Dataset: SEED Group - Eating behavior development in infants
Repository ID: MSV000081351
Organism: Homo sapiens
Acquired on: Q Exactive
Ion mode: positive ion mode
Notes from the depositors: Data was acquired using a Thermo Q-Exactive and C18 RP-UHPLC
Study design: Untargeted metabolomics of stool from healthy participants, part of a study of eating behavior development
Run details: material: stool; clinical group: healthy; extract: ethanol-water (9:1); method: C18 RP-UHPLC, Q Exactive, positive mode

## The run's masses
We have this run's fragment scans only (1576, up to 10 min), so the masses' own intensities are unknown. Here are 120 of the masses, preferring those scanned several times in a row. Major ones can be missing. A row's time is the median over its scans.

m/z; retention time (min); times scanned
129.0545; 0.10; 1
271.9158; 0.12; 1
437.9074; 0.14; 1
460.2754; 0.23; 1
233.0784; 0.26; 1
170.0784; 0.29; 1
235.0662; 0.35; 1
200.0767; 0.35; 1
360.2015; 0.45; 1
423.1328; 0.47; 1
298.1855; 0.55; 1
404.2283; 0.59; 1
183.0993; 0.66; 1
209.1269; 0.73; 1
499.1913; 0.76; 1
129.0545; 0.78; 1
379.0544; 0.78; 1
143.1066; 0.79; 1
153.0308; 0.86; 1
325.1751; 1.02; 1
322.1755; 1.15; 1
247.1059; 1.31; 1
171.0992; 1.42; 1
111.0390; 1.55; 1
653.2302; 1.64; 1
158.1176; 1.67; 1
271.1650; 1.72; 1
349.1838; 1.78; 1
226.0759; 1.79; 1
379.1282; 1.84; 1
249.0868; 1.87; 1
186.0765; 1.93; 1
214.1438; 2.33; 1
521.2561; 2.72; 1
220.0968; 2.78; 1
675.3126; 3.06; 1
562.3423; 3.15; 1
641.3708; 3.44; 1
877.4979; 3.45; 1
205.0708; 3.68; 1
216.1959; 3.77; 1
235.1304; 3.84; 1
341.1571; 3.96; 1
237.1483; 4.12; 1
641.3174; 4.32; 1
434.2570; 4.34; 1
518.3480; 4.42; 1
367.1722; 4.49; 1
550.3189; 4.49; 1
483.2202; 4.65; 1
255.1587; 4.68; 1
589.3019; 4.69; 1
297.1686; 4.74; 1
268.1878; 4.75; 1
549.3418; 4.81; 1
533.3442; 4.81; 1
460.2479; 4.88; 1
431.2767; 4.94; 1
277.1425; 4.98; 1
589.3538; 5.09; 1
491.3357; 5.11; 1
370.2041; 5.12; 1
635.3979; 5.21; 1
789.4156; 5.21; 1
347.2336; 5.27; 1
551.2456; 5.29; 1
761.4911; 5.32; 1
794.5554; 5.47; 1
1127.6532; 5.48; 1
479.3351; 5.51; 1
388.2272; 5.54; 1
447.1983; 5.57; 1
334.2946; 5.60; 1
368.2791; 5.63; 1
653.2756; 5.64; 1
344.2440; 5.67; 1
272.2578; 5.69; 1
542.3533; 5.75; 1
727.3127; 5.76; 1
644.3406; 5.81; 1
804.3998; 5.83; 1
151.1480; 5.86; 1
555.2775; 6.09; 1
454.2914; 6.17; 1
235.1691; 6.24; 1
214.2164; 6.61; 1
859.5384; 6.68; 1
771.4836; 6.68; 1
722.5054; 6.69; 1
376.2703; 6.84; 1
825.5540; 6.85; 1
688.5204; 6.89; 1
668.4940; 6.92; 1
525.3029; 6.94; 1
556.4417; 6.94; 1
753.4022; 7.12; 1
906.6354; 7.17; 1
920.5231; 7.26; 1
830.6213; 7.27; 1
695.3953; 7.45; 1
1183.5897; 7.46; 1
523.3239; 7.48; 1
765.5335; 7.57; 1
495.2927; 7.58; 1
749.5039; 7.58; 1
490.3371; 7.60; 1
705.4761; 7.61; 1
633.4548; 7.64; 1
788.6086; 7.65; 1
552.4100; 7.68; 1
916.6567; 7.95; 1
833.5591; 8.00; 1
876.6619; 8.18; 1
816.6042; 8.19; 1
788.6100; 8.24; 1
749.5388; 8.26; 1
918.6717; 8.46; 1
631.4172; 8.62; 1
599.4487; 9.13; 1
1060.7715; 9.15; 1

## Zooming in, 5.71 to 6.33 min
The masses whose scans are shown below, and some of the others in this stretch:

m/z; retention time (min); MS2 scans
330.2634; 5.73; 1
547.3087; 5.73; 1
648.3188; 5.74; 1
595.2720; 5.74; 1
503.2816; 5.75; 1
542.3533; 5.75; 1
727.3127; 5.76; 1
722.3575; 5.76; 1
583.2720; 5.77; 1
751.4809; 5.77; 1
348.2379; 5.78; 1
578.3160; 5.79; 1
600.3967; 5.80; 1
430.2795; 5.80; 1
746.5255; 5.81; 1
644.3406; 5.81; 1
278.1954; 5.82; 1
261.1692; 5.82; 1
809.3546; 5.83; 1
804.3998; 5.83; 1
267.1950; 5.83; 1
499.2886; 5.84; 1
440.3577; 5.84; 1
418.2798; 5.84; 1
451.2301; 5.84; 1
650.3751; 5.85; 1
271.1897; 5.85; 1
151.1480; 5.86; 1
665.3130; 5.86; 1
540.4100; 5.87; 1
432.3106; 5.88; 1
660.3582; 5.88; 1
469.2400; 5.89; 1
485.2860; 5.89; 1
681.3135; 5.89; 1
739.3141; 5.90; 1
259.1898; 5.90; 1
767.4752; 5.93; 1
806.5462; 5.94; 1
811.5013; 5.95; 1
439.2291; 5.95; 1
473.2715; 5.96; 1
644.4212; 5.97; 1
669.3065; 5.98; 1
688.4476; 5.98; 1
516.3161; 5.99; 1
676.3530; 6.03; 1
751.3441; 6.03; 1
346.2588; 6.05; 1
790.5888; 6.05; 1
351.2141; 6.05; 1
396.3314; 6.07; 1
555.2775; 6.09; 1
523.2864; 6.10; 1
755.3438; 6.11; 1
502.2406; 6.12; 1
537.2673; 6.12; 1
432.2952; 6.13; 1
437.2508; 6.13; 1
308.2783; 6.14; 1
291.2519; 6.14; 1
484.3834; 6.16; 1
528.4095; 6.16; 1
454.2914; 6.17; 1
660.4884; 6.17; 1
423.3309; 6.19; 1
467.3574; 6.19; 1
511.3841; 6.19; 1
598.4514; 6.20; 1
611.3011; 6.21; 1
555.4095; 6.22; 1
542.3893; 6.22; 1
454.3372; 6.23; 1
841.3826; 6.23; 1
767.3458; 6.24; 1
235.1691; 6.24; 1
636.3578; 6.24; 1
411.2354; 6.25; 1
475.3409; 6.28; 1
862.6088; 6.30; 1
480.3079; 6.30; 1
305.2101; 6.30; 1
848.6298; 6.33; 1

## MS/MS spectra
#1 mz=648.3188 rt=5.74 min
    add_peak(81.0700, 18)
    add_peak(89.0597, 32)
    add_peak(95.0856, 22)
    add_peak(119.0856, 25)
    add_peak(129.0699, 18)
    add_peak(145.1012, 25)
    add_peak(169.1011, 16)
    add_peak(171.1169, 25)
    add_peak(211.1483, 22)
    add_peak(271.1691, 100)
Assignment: Ion formula probably C30H50NO14+.
Annotated peaks: m/z 271.1691 C18H23O2+; m/z 211.1483 C16H19+; m/z 171.1169 C13H15+; m/z 169.1011 C13H13+; m/z 145.1012 C11H13+; m/z 129.0699 C10H9+; m/z 119.0856 C9H11+; m/z 95.0856 C7H11+; m/z 89.0597 C4H9O2+; m/z 81.0700 C6H9+

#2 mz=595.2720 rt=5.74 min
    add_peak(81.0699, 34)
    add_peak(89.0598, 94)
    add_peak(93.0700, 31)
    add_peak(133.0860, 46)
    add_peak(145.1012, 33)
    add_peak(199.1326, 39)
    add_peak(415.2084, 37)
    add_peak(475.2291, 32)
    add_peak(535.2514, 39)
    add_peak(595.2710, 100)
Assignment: Ion formula probably C28H44NaO12+. This ion alone may not settle the call.
Annotated peaks: m/z 595.2710 C28H44NaO12+ (precursor); m/z 535.2514 C26H40NaO10+ loss of C2H4O2; m/z 475.2291 C24H36NaO8+; m/z 415.2084 C22H32NaO6+; m/z 199.1326 C11H19O3+; m/z 145.1012 C11H13+; m/z 93.0700 C7H9+; m/z 89.0598 C4H9O2+; m/z 81.0699 C6H9+

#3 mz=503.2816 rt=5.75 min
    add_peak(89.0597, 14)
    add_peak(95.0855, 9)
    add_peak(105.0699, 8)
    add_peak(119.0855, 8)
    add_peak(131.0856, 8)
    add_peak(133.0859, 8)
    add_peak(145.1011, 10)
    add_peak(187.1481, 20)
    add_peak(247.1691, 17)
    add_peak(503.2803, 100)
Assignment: C23H44NaO10+; most likely C23H44O10 as [M+Na]+. No structure assigned. This ion alone may not settle the call.
Annotated peaks: m/z 503.2803 C23H44NaO10+ (precursor); m/z 247.1691 C16H23O2+; m/z 187.1481 C14H19+; m/z 145.1011 C11H13+; m/z 131.0856 C10H11+; m/z 119.0855 C9H11+; m/z 105.0699 C8H9+; m/z 95.0855 C7H11+; m/z 89.0597 C4H9O2+

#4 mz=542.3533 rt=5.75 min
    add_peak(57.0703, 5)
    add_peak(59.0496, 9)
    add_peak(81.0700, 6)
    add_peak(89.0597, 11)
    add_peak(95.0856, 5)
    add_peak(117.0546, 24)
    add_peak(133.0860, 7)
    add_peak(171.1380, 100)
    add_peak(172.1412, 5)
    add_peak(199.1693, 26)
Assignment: C25H52NO11+; most likely C25H48O11 as [M+NH4]+. No structure assigned.
Annotated peaks: m/z 199.1693 C12H23O2+; m/z 171.1380 C10H19O2+; m/z 117.0546 C5H9O3+; m/z 95.0856 C7H11+; m/z 89.0597 C4H9O2+; m/z 81.0700 C6H9+; m/z 59.0496 C3H7O+; m/z 57.0703 C4H9+
Candidates for C25H48O11 [M+NH4]+, with the chance of each: 0.17 CCCCCCCC(=O)OCCOCCOCCOCCOCCOCCOCCOCCC(=O)O; 0.13 CCCCCCCC(=O)OCCOCCOCCOCCOCCOCCOCCOCC(=O)OC; 0.07 CCCCC(CC)C(=O)OCCOCCOCCOCCOCCOCCOCCOCCC(=O)O; 0.63 other

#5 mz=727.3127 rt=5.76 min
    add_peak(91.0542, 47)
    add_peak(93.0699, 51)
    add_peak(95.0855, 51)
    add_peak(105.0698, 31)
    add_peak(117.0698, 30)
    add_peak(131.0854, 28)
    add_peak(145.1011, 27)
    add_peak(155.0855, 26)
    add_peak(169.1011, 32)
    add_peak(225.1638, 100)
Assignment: Tentative formulas, best first: C30H51N2O18+, score 0.74; C42H47O11+, score 0.15. Assuming C30H51N2O18+: fragment formulas: 225.1638 C17H21+, 169.1011 C13H13+, 155.0855 C12H11+, 145.1011 C11H13+, 131.0854 C10H11+, 117.0698 C9H9+, 105.0698 C8H9+, 95.0855 C7H11+, 93.0699 C7H9+, 91.0542 C7H7+.

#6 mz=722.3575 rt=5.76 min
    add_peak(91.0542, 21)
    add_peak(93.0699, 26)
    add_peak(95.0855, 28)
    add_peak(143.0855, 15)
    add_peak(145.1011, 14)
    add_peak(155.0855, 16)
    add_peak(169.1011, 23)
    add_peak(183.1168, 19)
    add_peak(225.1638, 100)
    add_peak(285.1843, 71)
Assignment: Tentative formulas, best first: C33H56NO16+, score 0.77. The first would be C33H52O16 as [M+NH4]+. Assuming C33H56NO16+: fragment formulas: 285.1843 C19H25O2+, 225.1638 C17H21+, 183.1168 C14H15+, 169.1011 C13H13+, 155.0855 C12H11+, 145.1011 C11H13+, 143.0855 C11H11+, 95.0855 C7H11+, 93.0699 C7H9+, 91.0542 C7H7+.

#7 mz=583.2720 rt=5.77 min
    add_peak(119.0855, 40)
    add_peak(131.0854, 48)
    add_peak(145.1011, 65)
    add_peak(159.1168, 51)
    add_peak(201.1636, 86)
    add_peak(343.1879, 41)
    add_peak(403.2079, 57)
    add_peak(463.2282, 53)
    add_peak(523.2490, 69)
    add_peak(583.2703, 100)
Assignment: C27H44NaO12+; most likely C27H44O12 as [M+Na]+. No structure assigned. This ion alone may not settle the call.
Annotated peaks: m/z 583.2703 C27H44NaO12+ (precursor); m/z 523.2490 C25H40NaO10+ loss of C2H4O2; m/z 463.2282 C23H36NaO8+; m/z 403.2079 C21H32NaO6+; m/z 343.1879 C19H28NaO4+; m/z 201.1636 C15H21+; m/z 159.1168 C12H15+; m/z 145.1011 C11H13+; m/z 131.0854 C10H11+; m/z 119.0855 C9H11+

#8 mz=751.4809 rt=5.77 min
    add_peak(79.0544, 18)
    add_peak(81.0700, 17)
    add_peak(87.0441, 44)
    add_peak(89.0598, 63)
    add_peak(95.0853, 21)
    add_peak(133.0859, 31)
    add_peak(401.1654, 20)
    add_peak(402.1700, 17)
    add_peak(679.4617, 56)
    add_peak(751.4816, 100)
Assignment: C36H72NaO14+; most likely C36H72O14 as [M+Na]+. No structure assigned. This ion alone may not settle the call.
Annotated peaks: m/z 751.4816 C36H72NaO14+ (precursor); m/z 401.1654 C15H29O12+; m/z 95.0853 C7H11+; m/z 89.0598 C4H9O2+; m/z 87.0441 C4H7O2+; m/z 81.0700 C6H9+; m/z 79.0544 C6H7+

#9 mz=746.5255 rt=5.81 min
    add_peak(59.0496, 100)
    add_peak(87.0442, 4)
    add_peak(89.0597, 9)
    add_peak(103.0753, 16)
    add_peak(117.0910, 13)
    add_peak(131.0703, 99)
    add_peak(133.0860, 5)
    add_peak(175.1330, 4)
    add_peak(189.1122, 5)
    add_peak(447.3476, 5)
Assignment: Appears at about the same time as scan 8, and the two masses fit one molecule, C36H72O14, as [M+Na]+ there and [M+NH4]+ here. The ion is then C36H76NO14+.
Annotated peaks: m/z 189.1122 C9H17O4+; m/z 131.0703 C6H11O3+; m/z 117.0910 C6H13O2+; m/z 103.0753 C5H11O2+; m/z 89.0597 C4H9O2+; m/z 59.0496 C3H7O+
Candidates for C36H72O14 [M+NH4]+, with the chance of each: 0.16 CC(O)COC(C)COC(C)COC(C)COC(C)COC(C)COC(C)COC(C)COC(C)COC(C)COC(C)COCCC(=O)O; 0.84 other

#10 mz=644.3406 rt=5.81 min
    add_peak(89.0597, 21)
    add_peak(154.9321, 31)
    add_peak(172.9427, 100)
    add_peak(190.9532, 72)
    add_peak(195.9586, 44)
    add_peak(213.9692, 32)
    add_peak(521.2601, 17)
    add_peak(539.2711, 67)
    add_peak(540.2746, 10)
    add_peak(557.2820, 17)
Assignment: By mass alone: 89.0597 C4H9O2+.

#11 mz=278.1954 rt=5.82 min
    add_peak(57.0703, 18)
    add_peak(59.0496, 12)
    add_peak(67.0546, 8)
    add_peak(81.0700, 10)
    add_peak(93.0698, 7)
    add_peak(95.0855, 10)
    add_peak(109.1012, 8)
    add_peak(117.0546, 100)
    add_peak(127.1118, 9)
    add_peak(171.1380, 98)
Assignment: Ion formula probably C13H28NO5+.
Annotated peaks: m/z 171.1380 C10H19O2+; m/z 127.1118 C8H15O+; m/z 117.0546 C5H9O3+; m/z 109.1012 C8H13+; m/z 95.0855 C7H11+; m/z 93.0698 C7H9+; m/z 81.0700 C6H9+; m/z 67.0546 C5H7+; m/z 59.0496 C3H7O+; m/z 57.0703 C4H9+

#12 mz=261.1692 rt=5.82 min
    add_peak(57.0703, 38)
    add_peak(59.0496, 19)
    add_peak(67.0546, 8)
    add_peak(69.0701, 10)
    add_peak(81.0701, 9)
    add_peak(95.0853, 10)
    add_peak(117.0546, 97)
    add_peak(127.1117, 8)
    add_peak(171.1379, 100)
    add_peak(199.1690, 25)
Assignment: C13H25O5+; most likely C13H24O5 as [M+H]+. No structure assigned.
Annotated peaks: m/z 199.1690 C12H23O2+ loss of CH2O3; m/z 171.1379 C10H19O2+ loss of C3H6O3; m/z 127.1117 C8H15O+; m/z 117.0546 C5H9O3+; m/z 95.0853 C7H11+; m/z 81.0701 C6H9+; m/z 69.0701 C5H9+; m/z 67.0546 C5H7+; m/z 59.0496 C3H7O+; m/z 57.0703 C4H9+
Candidates for C13H24O5 [M+H]+, with the chance of each: 0.10 2-(2-methoxy-2-oxoethoxy)ethyl octanoate, CCCCCCCC(=O)OCCOCC(=O)OC; 0.10 2-(2-methoxy-2-oxoethoxy)ethyl 2-ethylhexanoate, CCCCC(CC)C(=O)OCCOCC(=O)OC; 0.80 other

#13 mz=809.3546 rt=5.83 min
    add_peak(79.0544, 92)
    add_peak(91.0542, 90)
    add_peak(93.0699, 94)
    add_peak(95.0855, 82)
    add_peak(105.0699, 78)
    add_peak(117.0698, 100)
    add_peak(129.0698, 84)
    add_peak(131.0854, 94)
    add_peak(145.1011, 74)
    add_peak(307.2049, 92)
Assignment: By mass alone: 145.1011 C11H13+, 131.0854 C10H11+, 129.0698 C10H9+, 117.0698 C9H9+, 105.0699 C8H9+, 95.0855 C7H11+, 93.0699 C7H9+, 91.0542 C7H7+, 79.0544 C6H7+.

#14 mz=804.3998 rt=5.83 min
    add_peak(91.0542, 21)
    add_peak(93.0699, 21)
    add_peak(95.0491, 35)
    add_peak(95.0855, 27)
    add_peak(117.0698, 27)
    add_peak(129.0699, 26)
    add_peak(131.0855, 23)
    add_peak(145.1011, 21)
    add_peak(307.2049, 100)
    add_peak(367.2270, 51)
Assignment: By mass alone: 145.1011 C11H13+, 131.0855 C10H11+, 129.0699 C10H9+, 117.0698 C9H9+, 95.0855 C7H11+, 95.0491 C6H7O+, 93.0699 C7H9+, 91.0542 C7H7+.

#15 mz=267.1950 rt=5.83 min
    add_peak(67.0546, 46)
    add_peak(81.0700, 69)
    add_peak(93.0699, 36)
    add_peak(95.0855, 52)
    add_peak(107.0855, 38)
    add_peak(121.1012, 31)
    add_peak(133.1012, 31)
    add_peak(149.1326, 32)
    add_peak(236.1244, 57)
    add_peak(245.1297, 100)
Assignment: C16H27O3+; most likely C16H26O3 as [M+H]+. No structure assigned.
Annotated peaks: m/z 149.1326 C11H17+; m/z 121.1012 C9H13+; m/z 107.0855 C8H11+; m/z 95.0855 C7H11+; m/z 93.0699 C7H9+; m/z 81.0700 C6H9+; m/z 67.0546 C5H7+

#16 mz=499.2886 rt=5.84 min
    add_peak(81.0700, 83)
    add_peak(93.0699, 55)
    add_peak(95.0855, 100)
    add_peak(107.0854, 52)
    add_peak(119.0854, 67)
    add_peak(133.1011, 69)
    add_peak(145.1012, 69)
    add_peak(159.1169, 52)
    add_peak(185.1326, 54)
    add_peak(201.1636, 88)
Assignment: Ion formula probably C26H43O9+.
Annotated peaks: m/z 201.1636 C15H21+; m/z 185.1326 C14H17+; m/z 159.1169 C12H15+; m/z 145.1012 C11H13+; m/z 119.0854 C9H11+; m/z 107.0854 C8H11+; m/z 95.0855 C7H11+; m/z 93.0699 C7H9+; m/z 81.0700 C6H9+

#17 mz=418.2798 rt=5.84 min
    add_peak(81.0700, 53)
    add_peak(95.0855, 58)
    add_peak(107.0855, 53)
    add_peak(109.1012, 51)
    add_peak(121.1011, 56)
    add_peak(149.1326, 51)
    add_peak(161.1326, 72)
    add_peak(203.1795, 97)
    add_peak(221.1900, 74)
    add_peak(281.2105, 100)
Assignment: C21H40NO7+; most likely C21H36O7 as [M+NH4]+. No structure assigned.
Annotated peaks: m/z 281.2105 C17H29O3+; m/z 221.1900 C15H25O+; m/z 203.1795 C15H23+; m/z 161.1326 C12H17+; m/z 149.1326 C11H17+; m/z 121.1011 C9H13+; m/z 109.1012 C8H13+; m/z 107.0855 C8H11+; m/z 95.0855 C7H11+; m/z 81.0700 C6H9+

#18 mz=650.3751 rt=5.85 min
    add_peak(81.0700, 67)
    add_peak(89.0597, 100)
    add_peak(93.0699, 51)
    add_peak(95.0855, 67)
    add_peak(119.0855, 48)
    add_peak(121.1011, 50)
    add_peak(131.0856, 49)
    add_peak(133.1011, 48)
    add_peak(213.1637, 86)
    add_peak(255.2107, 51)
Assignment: Ion formula probably C31H56NO13+.
Annotated peaks: m/z 255.2107 C19H27+; m/z 213.1637 C16H21+; m/z 131.0856 C10H11+; m/z 121.1011 C9H13+; m/z 119.0855 C9H11+; m/z 95.0855 C7H11+; m/z 93.0699 C7H9+; m/z 89.0597 C4H9O2+; m/z 81.0700 C6H9+

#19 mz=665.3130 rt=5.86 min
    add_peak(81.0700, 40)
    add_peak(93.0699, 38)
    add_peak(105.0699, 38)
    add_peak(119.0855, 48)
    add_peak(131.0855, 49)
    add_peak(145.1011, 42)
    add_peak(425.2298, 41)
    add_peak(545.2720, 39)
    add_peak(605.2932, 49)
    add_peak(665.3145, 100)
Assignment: C32H50NaO13+; most likely C32H50O13 as [M+Na]+. No structure assigned. This ion alone may not settle the call.
Annotated peaks: m/z 665.3145 C32H50NaO13+ (precursor); m/z 605.2932 C30H46NaO11+ loss of C2H4O2; m/z 425.2298 C24H34NaO5+; m/z 145.1011 C11H13+; m/z 131.0855 C10H11+; m/z 119.0855 C9H11+; m/z 105.0699 C8H9+; m/z 93.0699 C7H9+; m/z 81.0700 C6H9+

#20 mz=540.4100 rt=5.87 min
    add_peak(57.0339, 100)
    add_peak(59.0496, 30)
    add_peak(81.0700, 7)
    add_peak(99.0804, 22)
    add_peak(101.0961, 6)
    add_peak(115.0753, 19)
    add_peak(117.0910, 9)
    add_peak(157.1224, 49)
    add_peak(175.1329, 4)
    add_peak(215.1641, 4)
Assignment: C27H58NO9+; most likely C27H54O9 as [M+NH4]+. No structure assigned. Class: Organooxygen compounds.
Annotated peaks: m/z 215.1641 C12H23O3+; m/z 157.1224 C9H17O2+; m/z 117.0910 C6H13O2+; m/z 115.0753 C6H11O2+; m/z 101.0961 C6H13O+; m/z 99.0804 C6H11O+; m/z 81.0700 C6H9+; m/z 59.0496 C3H7O+; m/z 57.0339 C3H5O+
Candidates for C27H54O9 [M+NH4]+, with the chance of each: 0.19 C=CCOCC(C)OCC(C)OCC(C)OCC(C)OCC(C)OCC(C)OCC(C)OCC(C)O (in silico); 0.03 C=CCOC(C)COC(C)COC(C)COC(C)COC(C)COC(C)COC(C)COC(C)CO (in silico); 0.78 other

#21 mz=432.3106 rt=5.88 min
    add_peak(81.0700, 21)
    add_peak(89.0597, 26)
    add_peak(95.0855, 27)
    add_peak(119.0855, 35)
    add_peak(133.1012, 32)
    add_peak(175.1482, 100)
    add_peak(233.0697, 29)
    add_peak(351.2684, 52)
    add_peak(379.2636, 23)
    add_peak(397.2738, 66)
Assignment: C26H42NO4+; most likely C26H38O4 as [M+NH4]+. No structure assigned.
Annotated peaks: m/z 397.2738 C26H37O3+ loss of H2O + NH3; m/z 379.2636 C26H35O2+ loss of 2 H2O + NH3; m/z 351.2684 C25H35O+; m/z 175.1482 C13H19+; m/z 119.0855 C9H11+; m/z 95.0855 C7H11+; m/z 81.0700 C6H9+

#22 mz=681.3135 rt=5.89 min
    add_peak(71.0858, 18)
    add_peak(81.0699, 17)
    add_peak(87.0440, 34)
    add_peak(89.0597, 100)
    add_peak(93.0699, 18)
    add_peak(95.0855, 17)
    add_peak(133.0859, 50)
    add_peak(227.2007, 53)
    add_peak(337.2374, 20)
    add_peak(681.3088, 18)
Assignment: By mass alone: 95.0855 C7H11+, 93.0699 C7H9+, 89.0597 C4H9O2+, 87.0440 C4H7O2+, 81.0699 C6H9+, 71.0858 C5H11+.

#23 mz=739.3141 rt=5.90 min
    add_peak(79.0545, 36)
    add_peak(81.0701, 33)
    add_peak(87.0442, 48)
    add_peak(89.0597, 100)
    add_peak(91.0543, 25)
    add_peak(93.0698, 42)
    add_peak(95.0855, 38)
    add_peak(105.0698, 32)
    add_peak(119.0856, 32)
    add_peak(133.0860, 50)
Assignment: By mass alone: 119.0856 C9H11+, 105.0698 C8H9+, 95.0855 C7H11+, 93.0698 C7H9+, 91.0543 C7H7+, 89.0597 C4H9O2+, 87.0442 C4H7O2+, 81.0701 C6H9+, 79.0545 C6H7+. Tentative formulas, best first: C29H56O19P+, score 0.41; C31H51N2O18+, score 0.40; C34H52NaO16+, score 0.12.

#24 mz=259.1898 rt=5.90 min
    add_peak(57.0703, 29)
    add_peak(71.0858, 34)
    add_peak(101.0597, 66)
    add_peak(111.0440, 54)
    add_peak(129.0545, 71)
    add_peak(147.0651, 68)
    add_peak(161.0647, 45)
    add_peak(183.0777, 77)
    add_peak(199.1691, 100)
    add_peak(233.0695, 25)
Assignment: C14H27O4+; most likely C14H26O4 as [M+H]+. No structure assigned.
Annotated peaks: m/z 199.1691 C12H23O2+ loss of C2H4O2; m/z 147.0651 C6H11O4+; m/z 129.0545 C6H9O3+; m/z 111.0440 C6H7O2+; m/z 101.0597 C5H9O2+; m/z 71.0858 C5H11+; m/z 57.0703 C4H9+

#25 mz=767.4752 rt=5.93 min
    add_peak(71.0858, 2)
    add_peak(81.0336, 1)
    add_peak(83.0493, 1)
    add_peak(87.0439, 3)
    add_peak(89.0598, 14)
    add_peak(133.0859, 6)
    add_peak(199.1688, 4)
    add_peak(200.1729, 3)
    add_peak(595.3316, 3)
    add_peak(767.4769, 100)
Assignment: Tentatively CCCCCCCCCC(=O)OCCOCCOCCOCCOCCOCCOCCOCCOCCOCCOCCOCCOCCO (C36H72O15, [M+Na]+).
Annotated peaks: m/z 767.4769 C36H72NaO15+ (precursor); m/z 595.3316 C26H52NaO13+; m/z 199.1688 C12H23O2+; m/z 89.0598 C4H9O2+; m/z 87.0439 C4H7O2+; m/z 83.0493 C5H7O+; m/z 81.0336 C5H5O+; m/z 71.0858 C5H11+
Candidates for C36H72O15 [M+Na]+, with the chance of each: 0.51 CCCCCCCCCC(=O)OCCOCCOCCOCCOCCOCCOCCOCCOCCOCCOCCOCCOCCO; 0.49 other

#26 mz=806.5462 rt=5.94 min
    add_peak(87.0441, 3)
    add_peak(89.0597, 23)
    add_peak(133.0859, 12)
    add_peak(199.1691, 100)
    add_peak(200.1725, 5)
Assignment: [M+NH4]+ of C38H76O16, probably CCCCCCCCCC(=O)OCCOCCOCCOCCOCCOCCOCCOCCOCCOCCOCCOCCOCCOCCO. Class: Fatty Acyls.
Annotated peaks: m/z 199.1691 C12H23O2+ (*CCOC(=O)CCCCCCCCC); m/z 89.0597 C4H9O2+ (*CCOCCO)
Candidates for C38H76O16 [M+NH4]+, with the chance of each: 0.73 CCCCCCCCCC(=O)OCCOCCOCCOCCOCCOCCOCCOCCOCCOCCOCCOCCOCCOCCO; 0.27 other

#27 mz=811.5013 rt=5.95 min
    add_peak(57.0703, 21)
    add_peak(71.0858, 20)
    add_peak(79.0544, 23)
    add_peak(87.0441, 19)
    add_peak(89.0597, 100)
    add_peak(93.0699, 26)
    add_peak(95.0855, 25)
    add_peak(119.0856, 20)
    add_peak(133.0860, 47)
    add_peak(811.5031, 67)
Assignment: Appears at about the same time as scan 26, and together they fit one molecule, C38H76O16, as [M+NH4]+ there and [M+Na]+ here. Tentatively CCCCCCCCCC(=O)OCCOCCOCCOCCOCCOCCOCCOCCOCCOCCOCCOCCOCCOCCO (C38H76O16, [M+Na]+). Class: Fatty Acyls. This ion alone may not settle the call.
Annotated peaks: m/z 811.5031 C38H76NaO16+ (precursor); m/z 119.0856 C9H11+; m/z 95.0855 C7H11+; m/z 93.0699 C7H9+; m/z 89.0597 C4H9O2+; m/z 87.0441 C4H7O2+; m/z 79.0544 C6H7+; m/z 71.0858 C5H11+; m/z 57.0703 C4H9+

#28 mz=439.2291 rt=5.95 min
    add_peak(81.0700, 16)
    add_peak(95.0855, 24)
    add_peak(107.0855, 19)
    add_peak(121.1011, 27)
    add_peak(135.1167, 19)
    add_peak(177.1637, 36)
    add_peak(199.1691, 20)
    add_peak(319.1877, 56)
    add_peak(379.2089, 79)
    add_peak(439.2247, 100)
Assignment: Losses from the precursor: C2H4O2 to 379.2089. By mass alone: 135.1167 C10H15+, 121.1011 C9H13+, 107.0855 C8H11+, 95.0855 C7H11+, 81.0700 C6H9+. Tentative formulas, best first: C21H36NaO8+, score 0.11.

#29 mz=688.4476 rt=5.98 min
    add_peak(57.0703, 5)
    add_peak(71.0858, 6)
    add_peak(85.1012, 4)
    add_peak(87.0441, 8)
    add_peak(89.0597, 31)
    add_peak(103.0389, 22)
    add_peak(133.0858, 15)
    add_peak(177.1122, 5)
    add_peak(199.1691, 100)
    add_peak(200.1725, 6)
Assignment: C32H66NO14+; most likely C32H62O14 as [M+NH4]+. No structure assigned. Class: Carboxylic acids and derivatives.
Annotated peaks: m/z 199.1691 C12H23O2+; m/z 177.1122 C8H17O4+; m/z 103.0389 C4H7O3+; m/z 89.0597 C4H9O2+; m/z 87.0441 C4H7O2+; m/z 85.1012 C6H13+; m/z 71.0858 C5H11+; m/z 57.0703 C4H9+
Candidates for C32H62O14 [M+NH4]+, with the chance of each: 0.50 CCCCCCCCCC(=O)OCCOCCOCCOCCOCCOCCOCCOCCOCCOCCOCC(=O)O; 0.05 CCCCCCCCCC(=O)OCCOC(=O)COCCOCCOCCOCCOCCOCCOCCOCCOCCO (in silico); 0.45 other

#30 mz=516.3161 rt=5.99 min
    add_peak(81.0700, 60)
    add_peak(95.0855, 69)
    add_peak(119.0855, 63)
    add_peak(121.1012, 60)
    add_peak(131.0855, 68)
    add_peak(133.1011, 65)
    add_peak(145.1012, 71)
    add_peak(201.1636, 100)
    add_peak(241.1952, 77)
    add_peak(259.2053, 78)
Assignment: C26H46NO9+; most likely C26H42O9 as [M+NH4]+. No structure assigned.
Annotated peaks: m/z 259.2053 C18H27O+; m/z 241.1952 C18H25+; m/z 201.1636 C15H21+; m/z 145.1012 C11H13+; m/z 131.0855 C10H11+; m/z 121.1012 C9H13+; m/z 119.0855 C9H11+; m/z 95.0855 C7H11+; m/z 81.0700 C6H9+

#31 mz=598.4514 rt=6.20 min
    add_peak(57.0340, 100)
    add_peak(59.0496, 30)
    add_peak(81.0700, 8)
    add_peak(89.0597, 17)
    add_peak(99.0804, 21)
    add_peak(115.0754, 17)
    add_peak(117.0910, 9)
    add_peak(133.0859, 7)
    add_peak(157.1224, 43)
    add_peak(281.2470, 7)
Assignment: C30H64NO10+; most likely C30H60O10 as [M+NH4]+. No structure assigned. Class: Organooxygen compounds.
Annotated peaks: m/z 281.2470 C18H33O2+; m/z 157.1224 C9H17O2+; m/z 117.0910 C6H13O2+; m/z 115.0754 C6H11O2+; m/z 99.0804 C6H11O+; m/z 89.0597 C4H9O2+; m/z 81.0700 C6H9+; m/z 59.0496 C3H7O+; m/z 57.0340 C3H5O+
Candidates for C30H60O10 [M+NH4]+, with the chance of each: 0.18 C=CCOCC(C)OCC(C)OCC(C)OCC(C)OCC(C)OCC(C)OCC(C)OCC(C)OCC(C)O (in silico); 0.05 C=CCOC(C)COC(C)COC(C)COC(C)COC(C)COC(C)COC(C)COC(C)COC(C)CO (in silico); 0.77 other

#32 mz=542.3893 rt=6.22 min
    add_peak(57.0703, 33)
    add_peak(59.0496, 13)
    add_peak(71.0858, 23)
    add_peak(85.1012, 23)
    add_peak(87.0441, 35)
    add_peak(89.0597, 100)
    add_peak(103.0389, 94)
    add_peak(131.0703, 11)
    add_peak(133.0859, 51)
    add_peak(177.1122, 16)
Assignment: C26H56NO10+; most likely C26H52O10 as [M+NH4]+. No structure assigned. Class: Carboxylic acids and derivatives.
Annotated peaks: m/z 177.1122 C8H17O4+; m/z 131.0703 C6H11O3+; m/z 103.0389 C4H7O3+; m/z 89.0597 C4H9O2+; m/z 87.0441 C4H7O2+; m/z 85.1012 C6H13+; m/z 71.0858 C5H11+; m/z 59.0496 C3H7O+; m/z 57.0703 C4H9+
Candidates for C26H52O10 [M+NH4]+, with the chance of each: 0.50 CCCCCCCCCCOCCOCCOCCOCCOCCOCCOCCOCC(=O)O; 0.18 CCCCCCOCCOCCOCCOCCOCCOCCOCCOCC(=O)OC(C)(C)C; 0.32 other

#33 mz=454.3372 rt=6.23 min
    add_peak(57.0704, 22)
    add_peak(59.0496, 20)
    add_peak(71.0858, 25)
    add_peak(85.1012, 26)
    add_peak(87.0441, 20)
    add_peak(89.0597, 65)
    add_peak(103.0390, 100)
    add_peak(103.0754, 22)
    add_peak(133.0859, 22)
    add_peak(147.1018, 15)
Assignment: C22H48NO8+; most likely C22H44O8 as [M+NH4]+. No structure assigned. Class: Carboxylic acids and derivatives.
Annotated peaks: m/z 147.1018 C7H15O3+; m/z 103.0754 C5H11O2+; m/z 103.0390 C4H7O3+; m/z 89.0597 C4H9O2+; m/z 87.0441 C4H7O2+; m/z 85.1012 C6H13+; m/z 71.0858 C5H11+; m/z 59.0496 C3H7O+; m/z 57.0704 C4H9+
Candidates for C22H44O8 [M+NH4]+, with the chance of each: 0.24 CCCCCCCCCCOCCOCCOCCOCCOCCOCC(=O)O; 0.76 other

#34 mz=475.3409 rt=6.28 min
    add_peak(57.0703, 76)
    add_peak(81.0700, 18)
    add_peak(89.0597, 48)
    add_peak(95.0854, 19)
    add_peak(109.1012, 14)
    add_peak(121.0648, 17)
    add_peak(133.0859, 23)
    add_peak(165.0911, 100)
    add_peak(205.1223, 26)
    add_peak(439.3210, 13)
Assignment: The ion is C29H47O5+. This ion alone may not settle the call.
Annotated peaks: m/z 439.3210 C29H43O3+ loss of 2 H2O; m/z 205.1223 C13H17O2+; m/z 165.0911 C10H13O2+; m/z 121.0648 C8H9O+; m/z 109.1012 C8H13+; m/z 95.0854 C7H11+; m/z 81.0700 C6H9+; m/z 57.0703 C4H9+

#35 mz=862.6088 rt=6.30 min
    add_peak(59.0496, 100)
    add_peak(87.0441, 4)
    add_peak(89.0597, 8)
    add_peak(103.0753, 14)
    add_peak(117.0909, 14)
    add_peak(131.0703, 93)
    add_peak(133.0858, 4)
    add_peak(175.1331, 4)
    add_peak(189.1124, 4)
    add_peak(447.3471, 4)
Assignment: By mass alone: 131.0703 C6H11O3+, 89.0597 C4H9O2+, 59.0496 C3H7O+.

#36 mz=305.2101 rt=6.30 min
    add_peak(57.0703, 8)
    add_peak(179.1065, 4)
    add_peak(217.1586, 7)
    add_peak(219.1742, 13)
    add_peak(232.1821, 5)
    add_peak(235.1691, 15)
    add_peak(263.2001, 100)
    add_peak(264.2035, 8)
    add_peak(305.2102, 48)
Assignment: The ion is C19H29O3+.
Annotated peaks: m/z 305.2102 C19H29O3+ (precursor); m/z 263.2001 C17H27O2+ loss of C2H2O; m/z 235.1691 C15H23O2+ loss of C4H6O; m/z 219.1742 C15H23O+ loss of C4H6O2; m/z 217.1586 C15H21O+ loss of C4H8O2; m/z 57.0703 C4H9+
Candidates for C19H30O4 [M+H-H2O]+, with the chance of each: 0.13 CCOC(=O)CC(O)c1cc(C(C)(C)C)c(O)c(C(C)(C)C)c1 (in silico); 0.87 other

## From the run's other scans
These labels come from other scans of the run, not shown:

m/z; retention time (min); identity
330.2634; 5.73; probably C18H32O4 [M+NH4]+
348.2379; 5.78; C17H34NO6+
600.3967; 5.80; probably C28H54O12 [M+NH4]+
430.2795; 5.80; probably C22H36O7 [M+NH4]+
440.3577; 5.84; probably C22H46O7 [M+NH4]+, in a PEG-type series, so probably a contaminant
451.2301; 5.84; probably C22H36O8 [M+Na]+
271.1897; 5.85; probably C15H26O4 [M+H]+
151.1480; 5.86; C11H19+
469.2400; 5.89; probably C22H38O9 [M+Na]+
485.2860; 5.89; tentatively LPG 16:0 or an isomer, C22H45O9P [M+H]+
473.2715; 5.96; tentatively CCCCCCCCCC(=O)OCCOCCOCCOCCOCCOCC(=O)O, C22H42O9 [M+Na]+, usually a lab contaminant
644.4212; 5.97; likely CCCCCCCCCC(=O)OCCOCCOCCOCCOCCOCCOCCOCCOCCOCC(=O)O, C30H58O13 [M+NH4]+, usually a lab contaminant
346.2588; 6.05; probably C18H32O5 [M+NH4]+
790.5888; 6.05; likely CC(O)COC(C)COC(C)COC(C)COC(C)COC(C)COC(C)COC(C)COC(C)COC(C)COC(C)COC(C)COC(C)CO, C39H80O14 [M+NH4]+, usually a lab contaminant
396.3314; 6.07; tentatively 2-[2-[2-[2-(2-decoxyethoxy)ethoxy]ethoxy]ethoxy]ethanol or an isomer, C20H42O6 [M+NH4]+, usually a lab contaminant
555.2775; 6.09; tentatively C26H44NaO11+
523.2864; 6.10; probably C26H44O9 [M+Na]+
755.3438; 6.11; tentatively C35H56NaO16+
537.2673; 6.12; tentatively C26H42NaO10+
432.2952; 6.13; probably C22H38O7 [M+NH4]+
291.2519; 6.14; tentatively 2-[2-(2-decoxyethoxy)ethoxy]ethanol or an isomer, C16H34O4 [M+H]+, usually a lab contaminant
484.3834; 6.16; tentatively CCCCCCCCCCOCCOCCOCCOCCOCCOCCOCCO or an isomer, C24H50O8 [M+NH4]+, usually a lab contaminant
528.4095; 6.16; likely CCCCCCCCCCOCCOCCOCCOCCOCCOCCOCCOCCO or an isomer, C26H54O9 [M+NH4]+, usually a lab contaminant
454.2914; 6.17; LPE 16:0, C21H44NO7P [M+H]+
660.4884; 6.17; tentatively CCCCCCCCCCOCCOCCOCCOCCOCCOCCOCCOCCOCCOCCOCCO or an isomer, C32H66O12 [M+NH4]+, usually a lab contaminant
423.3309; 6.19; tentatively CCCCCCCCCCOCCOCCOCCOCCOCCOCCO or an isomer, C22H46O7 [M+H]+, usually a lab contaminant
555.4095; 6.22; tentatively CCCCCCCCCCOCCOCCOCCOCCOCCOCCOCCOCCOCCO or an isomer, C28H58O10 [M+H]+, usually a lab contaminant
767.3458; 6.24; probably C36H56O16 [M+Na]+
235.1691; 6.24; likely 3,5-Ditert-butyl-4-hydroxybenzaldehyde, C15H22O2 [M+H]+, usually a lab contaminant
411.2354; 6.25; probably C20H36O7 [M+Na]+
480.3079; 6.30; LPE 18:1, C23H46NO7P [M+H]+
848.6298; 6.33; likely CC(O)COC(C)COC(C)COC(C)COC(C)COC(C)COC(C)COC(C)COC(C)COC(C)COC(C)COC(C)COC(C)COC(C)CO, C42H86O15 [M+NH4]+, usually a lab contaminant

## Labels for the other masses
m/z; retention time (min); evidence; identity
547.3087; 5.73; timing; probably [M+Na]+ of the molecule that gives 542.3533 (C25H48O11)
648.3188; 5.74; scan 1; tentatively C30H50NO14+
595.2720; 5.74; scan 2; tentatively C28H44NaO12+
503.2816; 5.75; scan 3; probably C23H44O10 [M+Na]+
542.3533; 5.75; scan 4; probably C25H48O11 [M+NH4]+
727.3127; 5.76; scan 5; unknown
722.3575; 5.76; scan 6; unknown
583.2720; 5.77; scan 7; probably C27H44O12 [M+Na]+
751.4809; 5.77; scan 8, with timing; probably [M+Na]+ of the molecule that gives 746.5255 (C36H72O14)
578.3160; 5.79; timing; probably [M+NH4]+ of the molecule that gives 583.2720 (C27H44O12)
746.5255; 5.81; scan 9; probably C36H72O14 [M+NH4]+
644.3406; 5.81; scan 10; unknown
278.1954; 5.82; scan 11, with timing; probably [M+NH4]+ of the molecule that gives 261.1692 (C13H24O5)
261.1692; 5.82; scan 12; probably C13H24O5 [M+H]+
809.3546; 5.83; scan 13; unknown
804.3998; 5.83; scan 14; unknown
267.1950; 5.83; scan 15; probably C16H26O3 [M+H]+
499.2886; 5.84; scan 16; tentatively C26H43O9+
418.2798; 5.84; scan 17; probably C21H36O7 [M+NH4]+
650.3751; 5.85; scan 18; tentatively C31H56NO13+
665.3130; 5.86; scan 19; probably C32H50O13 [M+Na]+
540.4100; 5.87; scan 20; probably C27H54O9 [M+NH4]+
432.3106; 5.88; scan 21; probably C26H38O4 [M+NH4]+
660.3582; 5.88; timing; probably [M+NH4]+ of the molecule that gives 665.3130 (C32H50O13)
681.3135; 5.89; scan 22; unknown
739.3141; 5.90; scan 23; unknown
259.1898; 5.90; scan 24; probably C14H26O4 [M+H]+
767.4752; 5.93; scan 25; tentatively CCCCCCCCCC(=O)OCCOCCOCCOCCOCCOCCOCCOCCOCCOCCOCCOCCOCCO, C36H72O15 [M+Na]+, usually a lab contaminant
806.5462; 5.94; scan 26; likely CCCCCCCCCC(=O)OCCOCCOCCOCCOCCOCCOCCOCCOCCOCCOCCOCCOCCOCCO, C38H76O16 [M+NH4]+, usually a lab contaminant
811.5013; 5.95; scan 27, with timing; probably [M+Na]+ of the molecule that gives 806.5462 (C38H76O16), usually a lab contaminant
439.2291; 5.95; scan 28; unknown
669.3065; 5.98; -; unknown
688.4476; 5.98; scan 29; probably C32H62O14 [M+NH4]+
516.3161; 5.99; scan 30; probably C26H42O9 [M+NH4]+
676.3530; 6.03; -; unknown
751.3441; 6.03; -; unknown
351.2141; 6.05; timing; probably [M+Na]+ of the molecule that gives 346.2588 (C18H32O5)
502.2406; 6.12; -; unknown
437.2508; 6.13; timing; probably [M+Na]+ of the molecule that gives 432.2952 (C22H38O7)
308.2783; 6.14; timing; probably [M+NH4]+ of the molecule that gives 291.2519 (tentatively 2-[2-(2-decoxyethoxy)ethoxy]ethanol or an isomer), usually a lab contaminant
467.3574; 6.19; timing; probably [M+H]+ of the molecule that gives 484.3834 (tentatively CCCCCCCCCCOCCOCCOCCOCCOCCOCCOCCO or an isomer), usually a lab contaminant
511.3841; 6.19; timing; probably [M+H]+ of the molecule that gives 528.4095 (likely CCCCCCCCCCOCCOCCOCCOCCOCCOCCOCCOCCO or an isomer), usually a lab contaminant
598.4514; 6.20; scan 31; probably C30H60O10 [M+NH4]+
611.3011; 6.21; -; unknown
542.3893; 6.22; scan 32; probably C26H52O10 [M+NH4]+
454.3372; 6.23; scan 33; probably C22H44O8 [M+NH4]+
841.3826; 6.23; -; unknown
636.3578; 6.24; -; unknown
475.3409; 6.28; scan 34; probably C29H47O5+
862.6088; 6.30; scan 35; unknown
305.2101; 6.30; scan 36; C19H29O3+

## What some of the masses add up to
- At 5.75 min, 2 masses probably come from one molecule, C25H48O11: 542.3533 [M+NH4]+ and 547.3087 [M+Na]+.
- At 5.77 min, 2 masses probably come from one molecule, C27H44O12: 583.2720 [M+Na]+ and 578.3160 [M+NH4]+.
- At 5.81 min, 2 masses probably come from one molecule, C36H72O14: 746.5255 [M+NH4]+ and 751.4809 [M+Na]+.
- At 5.82 min, 2 masses probably come from one molecule, C13H24O5: 261.1692 [M+H]+ and 278.1954 [M+NH4]+.
- At 5.86 min, 2 masses probably come from one molecule, C32H50O13: 665.3130 [M+Na]+ and 660.3582 [M+NH4]+.
- At 5.94 min, 2 masses probably come from one molecule, likely CCCCCCCCCC(=O)OCCOCCOCCOCCOCCOCCOCCOCCOCCOCCOCCOCCOCCOCCO (C38H76O16), usually a lab contaminant: 806.5462 [M+NH4]+ and 811.5013 [M+Na]+.
- At 6.05 min, 2 masses probably come from one molecule, C18H32O5: 346.2588 [M+NH4]+ and 351.2141 [M+Na]+.
- At 6.13 min, 2 masses probably come from one molecule, C22H38O7: 432.2952 [M+NH4]+ and 437.2508 [M+Na]+.
- At 6.14 min, 2 masses probably come from one molecule, tentatively 2-[2-(2-decoxyethoxy)ethoxy]ethanol or an isomer (C16H34O4), usually a lab contaminant: 291.2519 [M+H]+ and 308.2783 [M+NH4]+.
- At 6.16 min, 2 masses probably come from one molecule, tentatively CCCCCCCCCCOCCOCCOCCOCCOCCOCCOCCO or an isomer (C24H50O8), usually a lab contaminant: 484.3834 [M+NH4]+ and 467.3574 [M+H]+.
- At 6.16 min, 2 masses probably come from one molecule, likely CCCCCCCCCCOCCOCCOCCOCCOCCOCCOCCOCCO or an isomer (C26H54O9), usually a lab contaminant: 528.4095 [M+NH4]+ and 511.3841 [M+H]+.